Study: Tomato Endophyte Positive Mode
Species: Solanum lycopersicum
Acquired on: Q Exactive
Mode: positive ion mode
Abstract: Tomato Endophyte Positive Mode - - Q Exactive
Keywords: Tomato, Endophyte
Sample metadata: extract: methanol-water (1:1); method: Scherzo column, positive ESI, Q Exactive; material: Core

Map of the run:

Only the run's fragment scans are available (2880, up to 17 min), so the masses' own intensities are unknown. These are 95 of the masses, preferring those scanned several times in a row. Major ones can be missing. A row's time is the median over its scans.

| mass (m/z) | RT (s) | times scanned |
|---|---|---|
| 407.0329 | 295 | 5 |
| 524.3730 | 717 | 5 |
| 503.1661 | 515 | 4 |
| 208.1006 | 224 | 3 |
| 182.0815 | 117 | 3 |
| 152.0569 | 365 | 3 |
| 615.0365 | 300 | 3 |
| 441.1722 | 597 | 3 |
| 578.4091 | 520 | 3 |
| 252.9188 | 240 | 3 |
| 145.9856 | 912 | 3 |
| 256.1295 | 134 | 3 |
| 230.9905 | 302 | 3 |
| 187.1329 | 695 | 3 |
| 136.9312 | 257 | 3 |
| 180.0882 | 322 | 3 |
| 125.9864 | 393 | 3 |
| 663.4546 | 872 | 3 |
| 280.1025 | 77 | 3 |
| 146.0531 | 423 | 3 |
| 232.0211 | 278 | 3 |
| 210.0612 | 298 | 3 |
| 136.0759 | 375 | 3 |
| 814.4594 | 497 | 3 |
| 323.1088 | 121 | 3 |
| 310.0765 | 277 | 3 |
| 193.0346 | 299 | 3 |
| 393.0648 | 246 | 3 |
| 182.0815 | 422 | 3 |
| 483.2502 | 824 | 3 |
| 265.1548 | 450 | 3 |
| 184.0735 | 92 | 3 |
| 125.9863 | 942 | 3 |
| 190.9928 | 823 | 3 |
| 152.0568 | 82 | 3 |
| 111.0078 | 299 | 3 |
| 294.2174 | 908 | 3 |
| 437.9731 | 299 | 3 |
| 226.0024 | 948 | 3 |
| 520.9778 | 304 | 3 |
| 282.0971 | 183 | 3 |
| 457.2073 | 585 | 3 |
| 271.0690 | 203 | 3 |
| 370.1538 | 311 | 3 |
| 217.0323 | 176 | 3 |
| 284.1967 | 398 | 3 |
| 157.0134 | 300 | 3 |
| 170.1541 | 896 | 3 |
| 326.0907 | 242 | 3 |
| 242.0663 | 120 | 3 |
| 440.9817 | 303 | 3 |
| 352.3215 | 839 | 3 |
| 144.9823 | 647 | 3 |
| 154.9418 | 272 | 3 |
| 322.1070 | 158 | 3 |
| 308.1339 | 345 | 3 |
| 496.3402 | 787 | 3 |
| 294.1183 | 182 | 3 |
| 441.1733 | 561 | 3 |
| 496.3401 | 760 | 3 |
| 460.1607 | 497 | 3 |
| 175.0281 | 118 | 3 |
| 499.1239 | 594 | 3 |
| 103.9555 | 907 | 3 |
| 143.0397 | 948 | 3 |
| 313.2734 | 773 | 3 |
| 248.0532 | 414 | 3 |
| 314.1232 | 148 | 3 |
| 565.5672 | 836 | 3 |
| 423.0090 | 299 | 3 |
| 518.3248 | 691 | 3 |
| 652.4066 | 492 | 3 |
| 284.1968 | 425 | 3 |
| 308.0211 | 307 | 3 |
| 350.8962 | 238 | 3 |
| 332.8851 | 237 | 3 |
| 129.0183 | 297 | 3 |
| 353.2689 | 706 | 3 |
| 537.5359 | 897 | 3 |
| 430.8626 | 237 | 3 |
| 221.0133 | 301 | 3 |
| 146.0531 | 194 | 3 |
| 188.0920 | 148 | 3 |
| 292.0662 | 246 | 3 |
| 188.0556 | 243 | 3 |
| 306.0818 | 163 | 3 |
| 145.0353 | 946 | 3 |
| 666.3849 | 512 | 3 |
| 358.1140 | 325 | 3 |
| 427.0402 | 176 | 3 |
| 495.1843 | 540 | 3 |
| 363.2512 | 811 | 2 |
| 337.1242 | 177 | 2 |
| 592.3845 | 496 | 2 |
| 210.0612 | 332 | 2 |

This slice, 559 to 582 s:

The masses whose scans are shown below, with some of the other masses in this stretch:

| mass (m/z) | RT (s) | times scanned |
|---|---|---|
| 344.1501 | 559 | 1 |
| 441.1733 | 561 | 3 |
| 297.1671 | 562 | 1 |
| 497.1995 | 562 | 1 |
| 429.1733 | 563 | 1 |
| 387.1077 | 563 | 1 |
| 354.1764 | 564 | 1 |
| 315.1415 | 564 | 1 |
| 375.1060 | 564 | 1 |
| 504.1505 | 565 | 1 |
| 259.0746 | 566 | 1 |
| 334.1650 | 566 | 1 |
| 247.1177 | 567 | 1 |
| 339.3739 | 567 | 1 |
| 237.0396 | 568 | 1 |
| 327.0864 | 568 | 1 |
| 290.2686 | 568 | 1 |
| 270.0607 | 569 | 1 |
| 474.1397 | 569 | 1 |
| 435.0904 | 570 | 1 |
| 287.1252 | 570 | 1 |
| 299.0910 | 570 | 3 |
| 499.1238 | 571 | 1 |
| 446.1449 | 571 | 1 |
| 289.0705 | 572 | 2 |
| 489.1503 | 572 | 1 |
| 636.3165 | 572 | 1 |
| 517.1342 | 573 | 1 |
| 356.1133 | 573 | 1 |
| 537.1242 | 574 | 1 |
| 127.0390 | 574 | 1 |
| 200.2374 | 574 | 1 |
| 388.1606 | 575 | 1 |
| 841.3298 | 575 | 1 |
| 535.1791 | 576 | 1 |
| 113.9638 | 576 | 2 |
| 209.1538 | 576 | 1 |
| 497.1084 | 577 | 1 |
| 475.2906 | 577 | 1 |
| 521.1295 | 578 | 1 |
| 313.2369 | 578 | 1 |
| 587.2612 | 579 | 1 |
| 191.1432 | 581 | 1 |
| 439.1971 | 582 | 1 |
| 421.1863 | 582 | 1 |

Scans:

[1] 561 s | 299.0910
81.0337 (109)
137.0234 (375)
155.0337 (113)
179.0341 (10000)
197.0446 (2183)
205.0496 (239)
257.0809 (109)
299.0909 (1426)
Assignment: Best ion formula, uncertain: C17H15O5+.
Peak assignments: 299.0909 = C17H15O5+ precursor | 197.0446 = C9H9O5+ | 179.0341 = C9H7O4+

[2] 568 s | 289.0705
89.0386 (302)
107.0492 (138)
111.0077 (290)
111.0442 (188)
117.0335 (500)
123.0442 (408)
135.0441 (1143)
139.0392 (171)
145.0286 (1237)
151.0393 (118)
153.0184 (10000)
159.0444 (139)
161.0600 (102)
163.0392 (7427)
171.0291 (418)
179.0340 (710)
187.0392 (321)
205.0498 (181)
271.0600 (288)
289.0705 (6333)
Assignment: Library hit: Eriodictyol; C15H12O6; [M+H]+; O=C1CC(c2ccc(O)c(O)c2)Oc2cc(O)cc(O)c21. Ambiguous: O=C1c2cc(O)cc(O)c2OCC1c1ccc(O)c(O)c1 fits too. Belongs to Flavonoids.
Peak assignments: 289.0705 = C15H13O6+ precursor | 271.0600 = C15H11O5+ (loss of H2O) | 205.0498 = C11H9O4+ (loss of C4H4O2) | 187.0392 = C11H7O3+ | 179.0340 = C9H7O4+ | 171.0291 = C7H7O5+ | 163.0392 = C9H7O3+ | 161.0600 = C10H9O2+ | 159.0444 = C10H7O2+ | 153.0184 = C7H5O4+ | 151.0393 = C8H7O3+ | 145.0286 = C9H5O2+ | 139.0392 = C7H7O3+ | 135.0441 = C8H7O2+ | 123.0442 = C7H7O2+ | 117.0335 = C8H5O+ | 111.0442 = C6H7O2+ | 111.0077 = C5H3O3+

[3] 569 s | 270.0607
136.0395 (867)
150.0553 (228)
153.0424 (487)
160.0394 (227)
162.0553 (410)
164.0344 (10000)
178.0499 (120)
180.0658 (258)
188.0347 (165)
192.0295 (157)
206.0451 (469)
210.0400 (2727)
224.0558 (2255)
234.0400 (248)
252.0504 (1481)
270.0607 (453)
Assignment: Ion C11H12NO7+, likely [M+H]+ of C11H11NO7; structure open. Class: Carboxylic acids and derivatives.
Peak assignments: 270.0607 = C11H12NO7+ precursor | 252.0504 = C11H10NO6+ (loss of H2O) | 224.0558 = C10H10NO5+ (loss of CH2O2) | 210.0400 = C9H8NO5+ (loss of C2H4O2) | 206.0451 = C10H8NO4+ (loss of CH2O2 + H2O) | 164.0344 = C8H6NO3+ | 162.0553 = C9H8NO2+ | 136.0395 = C7H6NO2+
Possible structures for C11H11NO7 [M+H]+ (probability): O=C(O)CC(Nc1cc(C(=O)O)ccc1O)C(=O)O: 0.49 | other: 0.51

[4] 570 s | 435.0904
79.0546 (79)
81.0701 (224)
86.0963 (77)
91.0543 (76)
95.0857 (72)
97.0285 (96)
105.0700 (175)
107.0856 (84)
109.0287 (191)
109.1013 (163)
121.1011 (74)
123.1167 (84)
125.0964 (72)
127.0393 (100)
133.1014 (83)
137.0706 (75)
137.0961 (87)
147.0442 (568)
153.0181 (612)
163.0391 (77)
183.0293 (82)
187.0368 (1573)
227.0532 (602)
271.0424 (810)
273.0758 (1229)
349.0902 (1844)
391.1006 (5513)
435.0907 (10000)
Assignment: Ion C18H20NaO11+, likely [M+Na]+ of C18H20O11; structure open.
Peak assignments: 435.0907 = C18H20NaO11+ precursor | 391.1006 = C17H20NaO9+ (loss of CO2) | 349.0902 = C15H18NaO8+ (loss of C3H2O3) | 273.0758 = C15H13O5+ | 271.0424 = C9H12NaO8+ | 227.0532 = C8H12NaO6+ | 187.0368 = C9H8NaO3+ | 153.0181 = C7H5O4+ | 147.0442 = C9H7O2+ | 81.0701 = C6H9+
Possible structures for C18H20O11 [M+Na]+ (probability): O=C(O)C=Cc1ccc(OC2OC(COC(=O)CC(=O)O)C(O)C(O)C2O)cc1 (in silico): 0.05 | O=C(O)CC(=O)OCC1OC(OC(=O)C=Cc2ccc(O)cc2)C(O)C(O)C1O (in silico): 0.05 | other: 0.90

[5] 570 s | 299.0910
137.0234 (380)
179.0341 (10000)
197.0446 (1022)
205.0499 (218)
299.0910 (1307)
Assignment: Best ion formula, uncertain: C17H15O5+. May be an in-source fragment.
Peak assignments: 299.0910 = C17H15O5+ precursor | 197.0446 = C9H9O5+ | 179.0341 = C9H7O4+

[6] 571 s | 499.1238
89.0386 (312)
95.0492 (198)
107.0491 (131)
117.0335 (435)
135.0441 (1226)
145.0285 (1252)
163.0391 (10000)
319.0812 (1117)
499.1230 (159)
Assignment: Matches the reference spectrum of Isochlorogenic acid A. Formula C25H24O12, ion [M+H-H2O]+, structure O=C(C=Cc1ccc(O)c(O)c1)OC1CC(O)(C(=O)O)CC(OC(=O)C=Cc2ccc(O)c(O)c2)C1O. Alternative with the same formula: Cynarin (O=C(C=Cc1ccc(O)c(O)c1)OC1CC(OC(=O)C=Cc2ccc(O)c(O)c2)(C(=O)O)CC(O)C1O). Class: Organic oxygen compounds > Organooxygen compounds.
Peak assignments: 499.1230 = C25H23O11+ precursor | 319.0812 = C16H15O7+ | 163.0391 = C9H7O3+ | 145.0285 = C9H5O2+ | 135.0441 = C8H7O2+ | 117.0335 = C8H5O+ | 95.0492 = C6H7O+ | 89.0386 = C7H5+

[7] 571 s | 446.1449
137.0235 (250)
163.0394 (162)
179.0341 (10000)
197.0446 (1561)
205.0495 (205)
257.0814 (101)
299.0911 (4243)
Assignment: Best ion formula, uncertain: C22H24NO9+.
Peak assignments: 299.0911 = C17H15O5+ | 197.0446 = C9H9O5+ | 179.0341 = C9H7O4+

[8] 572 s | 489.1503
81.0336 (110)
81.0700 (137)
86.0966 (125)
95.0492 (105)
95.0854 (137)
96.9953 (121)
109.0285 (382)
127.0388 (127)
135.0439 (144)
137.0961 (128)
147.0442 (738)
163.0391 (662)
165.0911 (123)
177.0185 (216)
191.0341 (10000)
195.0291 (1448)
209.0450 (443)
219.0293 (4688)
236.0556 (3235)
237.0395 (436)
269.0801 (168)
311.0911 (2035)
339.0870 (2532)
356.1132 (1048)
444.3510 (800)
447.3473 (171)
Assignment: Candidate ion formulas, none certain: C23H25N2O10+, score 0.44.

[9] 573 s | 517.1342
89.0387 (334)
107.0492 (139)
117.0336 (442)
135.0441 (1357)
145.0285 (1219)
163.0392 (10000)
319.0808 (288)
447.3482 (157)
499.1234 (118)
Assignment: [M+H]+ of C25H24O12: Isochlorogenic acid A, O=C(C=Cc1ccc(O)c(O)c1)OC1CC(O)(C(=O)O)CC(OC(=O)C=Cc2ccc(O)c(O)c2)C1O, or an isomer much like it. Class: Organooxygen compounds.
Peak assignments: 163.0392 = C9H7O3+ | 145.0285 = C9H5O2+ | 135.0441 = C8H7O2+ | 117.0336 = C8H5O+
Possible structures for C25H24O12 [M+H]+ (probability): Isochlorogenic acid A, O=C(C=Cc1ccc(O)c(O)c1)OC1CC(O)(C(=O)O)CC(OC(=O)C=Cc2ccc(O)c(O)c2)C1O: 0.42 | 3,4-di-O-caffeoylquinic acid, O=C(C=Cc1ccc(O)c(O)c1)OC1CC(O)(C(=O)O)CC(O)C1OC(=O)C=Cc1ccc(O)c(O)c1: 0.17 | Cynarin, O=C(C=Cc1ccc(O)c(O)c1)OC1CC(OC(=O)C=Cc2ccc(O)c(O)c2)(C(=O)O)CC(O)C1O: 0.13 | 1,4-Dicaffeoylquinic acid, O=C(C=Cc1ccc(O)c(O)c1)OC1C(O)CC(OC(=O)C=Cc2ccc(O)c(O)c2)(C(=O)O)CC1O: 0.06 | other: 0.22

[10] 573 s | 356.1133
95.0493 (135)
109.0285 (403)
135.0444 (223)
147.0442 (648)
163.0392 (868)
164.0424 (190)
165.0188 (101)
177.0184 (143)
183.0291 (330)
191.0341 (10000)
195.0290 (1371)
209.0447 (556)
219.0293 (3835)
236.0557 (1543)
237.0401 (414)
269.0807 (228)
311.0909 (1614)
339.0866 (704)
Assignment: The ion is C19H18NO6+. Class: Flavonoids.
Peak assignments: 339.0866 = C19H15O6+ (loss of NH3) | 311.0909 = C18H15O5+ (loss of CH3NO) | 237.0401 = C11H9O6+ | 236.0557 = C11H10NO5+ | 219.0293 = C11H7O5+ | 209.0447 = C10H9O5+ | 195.0290 = C9H7O5+ | 191.0341 = C10H7O4+ | 163.0392 = C9H7O3+ | 147.0442 = C9H7O2+ | 109.0285 = C6H5O2+

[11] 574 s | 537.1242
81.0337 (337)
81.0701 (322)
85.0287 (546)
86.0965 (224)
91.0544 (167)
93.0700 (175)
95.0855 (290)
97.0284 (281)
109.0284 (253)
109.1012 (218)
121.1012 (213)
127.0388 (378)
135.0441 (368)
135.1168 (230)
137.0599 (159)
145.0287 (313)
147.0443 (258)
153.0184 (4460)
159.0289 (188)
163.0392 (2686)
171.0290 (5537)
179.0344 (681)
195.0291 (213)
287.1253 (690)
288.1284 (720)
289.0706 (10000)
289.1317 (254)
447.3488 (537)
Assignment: Ion C24H25O14+, likely [M+H]+ of C24H24O14; structure open. Class: Flavonoids.
Peak assignments: 289.0706 = C15H13O6+ | 179.0344 = C9H7O4+ | 171.0290 = C7H7O5+ | 163.0392 = C9H7O3+ | 153.0184 = C7H5O4+ | 85.0287 = C4H5O2+
Possible structures for C24H24O14 [M+H]+ (probability): O=C(O)CC(=O)OCC1OC(Oc2cc(O)c3c(c2)OC(c2ccc(O)c(O)c2)CC3=O)C(O)C(O)C1O: 0.45 | O=C(O)CC(=O)OCC1OC(Oc2ccc3c(c2O)OC(c2ccc(O)c(O)c2)CC3=O)C(O)C(O)C1O (in silico): 0.05 | O=C(O)CC(=O)OCC1OC(Oc2ccc(C3CC(=O)c4c(O)cc(O)cc4O3)cc2O)C(O)C(O)C1O (in silico): 0.03 | other: 0.47

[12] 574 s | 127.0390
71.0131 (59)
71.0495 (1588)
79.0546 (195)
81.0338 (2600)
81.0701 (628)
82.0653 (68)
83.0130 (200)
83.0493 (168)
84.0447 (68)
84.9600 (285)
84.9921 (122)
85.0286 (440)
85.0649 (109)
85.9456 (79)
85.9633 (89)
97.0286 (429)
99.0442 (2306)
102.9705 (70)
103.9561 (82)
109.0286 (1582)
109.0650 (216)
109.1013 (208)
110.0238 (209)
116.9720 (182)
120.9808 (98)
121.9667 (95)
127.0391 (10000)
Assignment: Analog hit: patulin | O=C1C=C2C(=CCOC2O)O1 | [M+H]+ | delta -27.9949 | -CO. So [M+H]+ of C6H6O3. The scaffold is a hypothesis.
Peak assignments: 127.0391 = C6H7O3+ precursor | 109.0286 = C6H5O2+ (loss of H2O) | 99.0442 = C5H7O2+ (loss of CO) | 85.0286 = C4H5O2+ (loss of C2H2O) | 83.0493 = C5H7O+ (loss of CO2) | 83.0130 = C4H3O2+ (loss of C2H4O) | 81.0338 = C5H5O+ (loss of CH2O2) | 71.0495 = C4H7O+ (loss of C2O2) | 71.0131 = C3H3O2+ (loss of C3H4O)

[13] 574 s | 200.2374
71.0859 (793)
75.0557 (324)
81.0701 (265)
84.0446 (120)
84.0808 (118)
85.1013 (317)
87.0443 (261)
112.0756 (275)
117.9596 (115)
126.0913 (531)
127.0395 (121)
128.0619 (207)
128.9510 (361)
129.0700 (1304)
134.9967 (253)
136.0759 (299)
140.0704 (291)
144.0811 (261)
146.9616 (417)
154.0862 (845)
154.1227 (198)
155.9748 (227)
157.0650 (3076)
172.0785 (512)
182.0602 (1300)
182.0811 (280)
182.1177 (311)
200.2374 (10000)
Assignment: Best ion formula, uncertain: C13H30N+.

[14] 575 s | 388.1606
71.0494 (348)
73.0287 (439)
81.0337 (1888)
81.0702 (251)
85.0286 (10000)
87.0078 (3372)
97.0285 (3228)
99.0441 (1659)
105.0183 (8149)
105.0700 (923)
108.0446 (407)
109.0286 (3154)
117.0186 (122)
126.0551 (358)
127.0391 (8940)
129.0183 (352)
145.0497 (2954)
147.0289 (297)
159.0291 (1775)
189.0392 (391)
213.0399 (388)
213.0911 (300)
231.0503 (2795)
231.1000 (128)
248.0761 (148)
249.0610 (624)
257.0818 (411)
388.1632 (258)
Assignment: Ion C17H26NO9+, likely [M+NH4]+ of C17H22O9; structure open. Class: Organooxygen compounds.
Peak assignments: 388.1632 = C17H26NO9+ precursor | 257.0818 = C15H13O4+ | 249.0610 = C9H13O8+ | 231.0503 = C9H11O7+ | 159.0291 = C6H7O5+ | 145.0497 = C6H9O4+ | 127.0391 = C6H7O3+ | 109.0286 = C6H5O2+ | 105.0700 = C8H9+ | 105.0183 = C3H5O4+ | 99.0441 = C5H7O2+ | 97.0285 = C5H5O2+ | 87.0078 = C3H3O3+ | 85.0286 = C4H5O2+ | 81.0337 = C5H5O+ | 73.0287 = C3H5O2+
Possible structures for C17H22O9 [M+NH4]+ (probability): O=C(O)CC(=O)OCC1OC(OCCc2ccccc2)C(O)C(O)C1O (in silico): 0.15 | other: 0.85

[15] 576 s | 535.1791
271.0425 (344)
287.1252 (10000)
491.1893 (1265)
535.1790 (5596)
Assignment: Ion C24H32NaO12+, likely [M+Na]+ of C24H32O12; structure open.
Peak assignments: 535.1790 = C24H32NaO12+ precursor | 491.1893 = C23H32NaO10+ (loss of CO2) | 287.1252 = C15H20NaO4+

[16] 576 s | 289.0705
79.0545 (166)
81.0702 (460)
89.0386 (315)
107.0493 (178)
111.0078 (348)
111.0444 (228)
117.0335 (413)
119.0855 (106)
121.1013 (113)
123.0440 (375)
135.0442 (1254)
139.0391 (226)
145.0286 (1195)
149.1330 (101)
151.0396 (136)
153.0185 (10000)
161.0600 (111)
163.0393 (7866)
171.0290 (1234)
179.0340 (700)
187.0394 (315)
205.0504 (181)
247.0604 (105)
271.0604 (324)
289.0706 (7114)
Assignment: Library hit: Eriodictyol; C15H12O6; [M+H]+; O=C1CC(c2ccc(O)c(O)c2)Oc2cc(O)cc(O)c21. The spectrum does not separate it from O=C1c2cc(O)cc(O)c2OCC1c1ccc(O)c(O)c1. Compound class: Phenylpropanoids and polyketides > Flavonoids.
Peak assignments: 289.0706 = C15H13O6+ precursor | 271.0604 = C15H11O5+ (loss of H2O) | 247.0604 = C13H11O5+ (loss of C2H2O) | 205.0504 = C11H9O4+ (loss of C4H4O2) | 187.0394 = C11H7O3+ | 179.0340 = C9H7O4+ | 171.0290 = C7H7O5+ | 163.0393 = C9H7O3+ | 161.0600 = C10H9O2+ | 153.0185 = C7H5O4+ | 151.0396 = C8H7O3+ | 145.0286 = C9H5O2+ | 139.0391 = C7H7O3+ | 135.0442 = C8H7O2+ | 123.0440 = C7H7O2+ | 117.0335 = C8H5O+ | 111.0444 = C6H7O2+ | 111.0078 = C5H3O3+

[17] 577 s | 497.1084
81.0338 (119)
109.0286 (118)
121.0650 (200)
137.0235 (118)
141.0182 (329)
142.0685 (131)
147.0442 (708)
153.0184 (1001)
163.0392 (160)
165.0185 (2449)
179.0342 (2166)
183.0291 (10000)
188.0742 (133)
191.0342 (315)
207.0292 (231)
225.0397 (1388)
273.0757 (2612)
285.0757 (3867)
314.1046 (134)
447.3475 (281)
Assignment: Candidate ion formulas, none certain: C25H21O11+, score 0.87. If C25H21O11+: assigned product ions: 285.0757 C16H13O5+, 273.0757 C15H13O5+, 225.0397 C10H9O6+, 183.0291 C8H7O5+, 179.0342 C9H7O4+, 165.0185 C8H5O4+, 153.0184 C7H5O4+, 147.0442 C9H7O2+.

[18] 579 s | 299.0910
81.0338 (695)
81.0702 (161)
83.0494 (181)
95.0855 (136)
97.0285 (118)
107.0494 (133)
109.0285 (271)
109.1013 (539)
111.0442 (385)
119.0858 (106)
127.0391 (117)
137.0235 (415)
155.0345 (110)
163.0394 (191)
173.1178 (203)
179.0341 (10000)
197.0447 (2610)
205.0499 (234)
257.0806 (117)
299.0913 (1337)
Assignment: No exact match. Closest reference: 2',6-Dihydroxyflavanone, O=C1CC(c2ccccc2O)Oc2ccc(O)cc21 ([M+H]+ 257.0808), shifted by +42.0106 (+C2H2O). That gives C17H14O5 ([M+H]+). Treat the relationship as a lead only.
Peak assignments: 299.0913 = C17H15O5+ precursor | 257.0806 = C15H13O4+ (loss of C2H2O) | 205.0499 = C11H9O4+ (loss of C6H6O) | 179.0341 = C9H7O4+ | 163.0394 = C9H7O3+ | 137.0235 = C7H5O3+ | 127.0391 = C6H7O3+ | 109.0285 = C6H5O2+ | 107.0494 = C7H7O+ | 81.0338 = C5H5O+

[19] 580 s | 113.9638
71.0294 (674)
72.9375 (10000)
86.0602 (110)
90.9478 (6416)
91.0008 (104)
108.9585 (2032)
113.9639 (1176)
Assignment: Probably not a sample metabolite as such: iron adduct ion, FeC2H4NO+.

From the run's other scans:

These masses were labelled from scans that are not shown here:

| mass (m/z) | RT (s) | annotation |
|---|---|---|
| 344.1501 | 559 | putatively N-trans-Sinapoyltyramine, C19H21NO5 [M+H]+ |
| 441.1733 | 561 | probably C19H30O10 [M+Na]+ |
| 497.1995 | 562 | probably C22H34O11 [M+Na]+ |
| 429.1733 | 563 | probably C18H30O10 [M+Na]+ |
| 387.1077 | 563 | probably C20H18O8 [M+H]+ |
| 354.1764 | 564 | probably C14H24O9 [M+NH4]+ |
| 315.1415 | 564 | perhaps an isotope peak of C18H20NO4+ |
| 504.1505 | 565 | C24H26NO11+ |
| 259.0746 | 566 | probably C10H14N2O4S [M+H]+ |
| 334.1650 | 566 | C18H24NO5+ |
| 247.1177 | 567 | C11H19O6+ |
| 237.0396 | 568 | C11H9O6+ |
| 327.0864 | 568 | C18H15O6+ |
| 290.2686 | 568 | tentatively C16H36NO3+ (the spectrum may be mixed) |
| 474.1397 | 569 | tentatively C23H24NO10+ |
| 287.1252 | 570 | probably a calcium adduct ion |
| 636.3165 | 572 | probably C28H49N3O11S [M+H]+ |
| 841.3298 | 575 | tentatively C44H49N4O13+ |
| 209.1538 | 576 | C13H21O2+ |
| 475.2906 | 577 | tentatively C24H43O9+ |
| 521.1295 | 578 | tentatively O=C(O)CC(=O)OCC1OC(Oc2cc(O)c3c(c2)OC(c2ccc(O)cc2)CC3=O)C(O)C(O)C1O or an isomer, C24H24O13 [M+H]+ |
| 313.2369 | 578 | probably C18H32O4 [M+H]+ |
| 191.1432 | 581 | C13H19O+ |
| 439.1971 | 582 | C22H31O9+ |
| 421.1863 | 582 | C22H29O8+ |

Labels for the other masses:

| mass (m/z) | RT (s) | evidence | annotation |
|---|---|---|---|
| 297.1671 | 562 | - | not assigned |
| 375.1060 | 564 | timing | probably [M+K]+ of the molecule that gives 354.1764 (C14H24O9) |
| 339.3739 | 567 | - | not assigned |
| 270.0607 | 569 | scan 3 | probably C11H11NO7 [M+H]+ |
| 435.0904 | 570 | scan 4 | probably C18H20O11 [M+Na]+ |
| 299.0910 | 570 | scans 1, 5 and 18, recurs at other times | probably C17H14O5 [M+H]+ (perhaps background, or a peak's tail) |
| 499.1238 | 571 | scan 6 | putatively Isochlorogenic acid A or an isomer, C25H24O12 [M+H-H2O]+ |
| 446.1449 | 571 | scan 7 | tentatively C22H24NO9+ |
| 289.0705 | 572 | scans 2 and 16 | putatively Eriodictyol or an isomer, C15H12O6 [M+H]+ |
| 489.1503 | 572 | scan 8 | not assigned |
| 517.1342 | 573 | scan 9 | Isochlorogenic acid A or an isomer, C25H24O12 [M+H]+ |
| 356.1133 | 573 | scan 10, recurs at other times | C19H18NO6+ (perhaps background, or a peak's tail) |
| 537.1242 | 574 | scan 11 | probably C24H24O14 [M+H]+ |
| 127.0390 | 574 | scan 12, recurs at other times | probably C6H6O3 [M+H]+ (perhaps background, or a peak's tail) |
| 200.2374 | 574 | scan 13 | tentatively C13H30N+ |
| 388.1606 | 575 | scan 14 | probably C17H22O9 [M+NH4]+ |
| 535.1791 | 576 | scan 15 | probably C24H32O12 [M+Na]+ |
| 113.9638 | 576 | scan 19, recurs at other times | probably an iron adduct ion (perhaps background, or a peak's tail) |
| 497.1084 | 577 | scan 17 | not assigned |
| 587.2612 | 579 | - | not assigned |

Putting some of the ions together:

- At 564 s, 2 masses probably come from one molecule, C14H24O9: 354.1764 [M+NH4]+ and 375.1060 [M+K]+.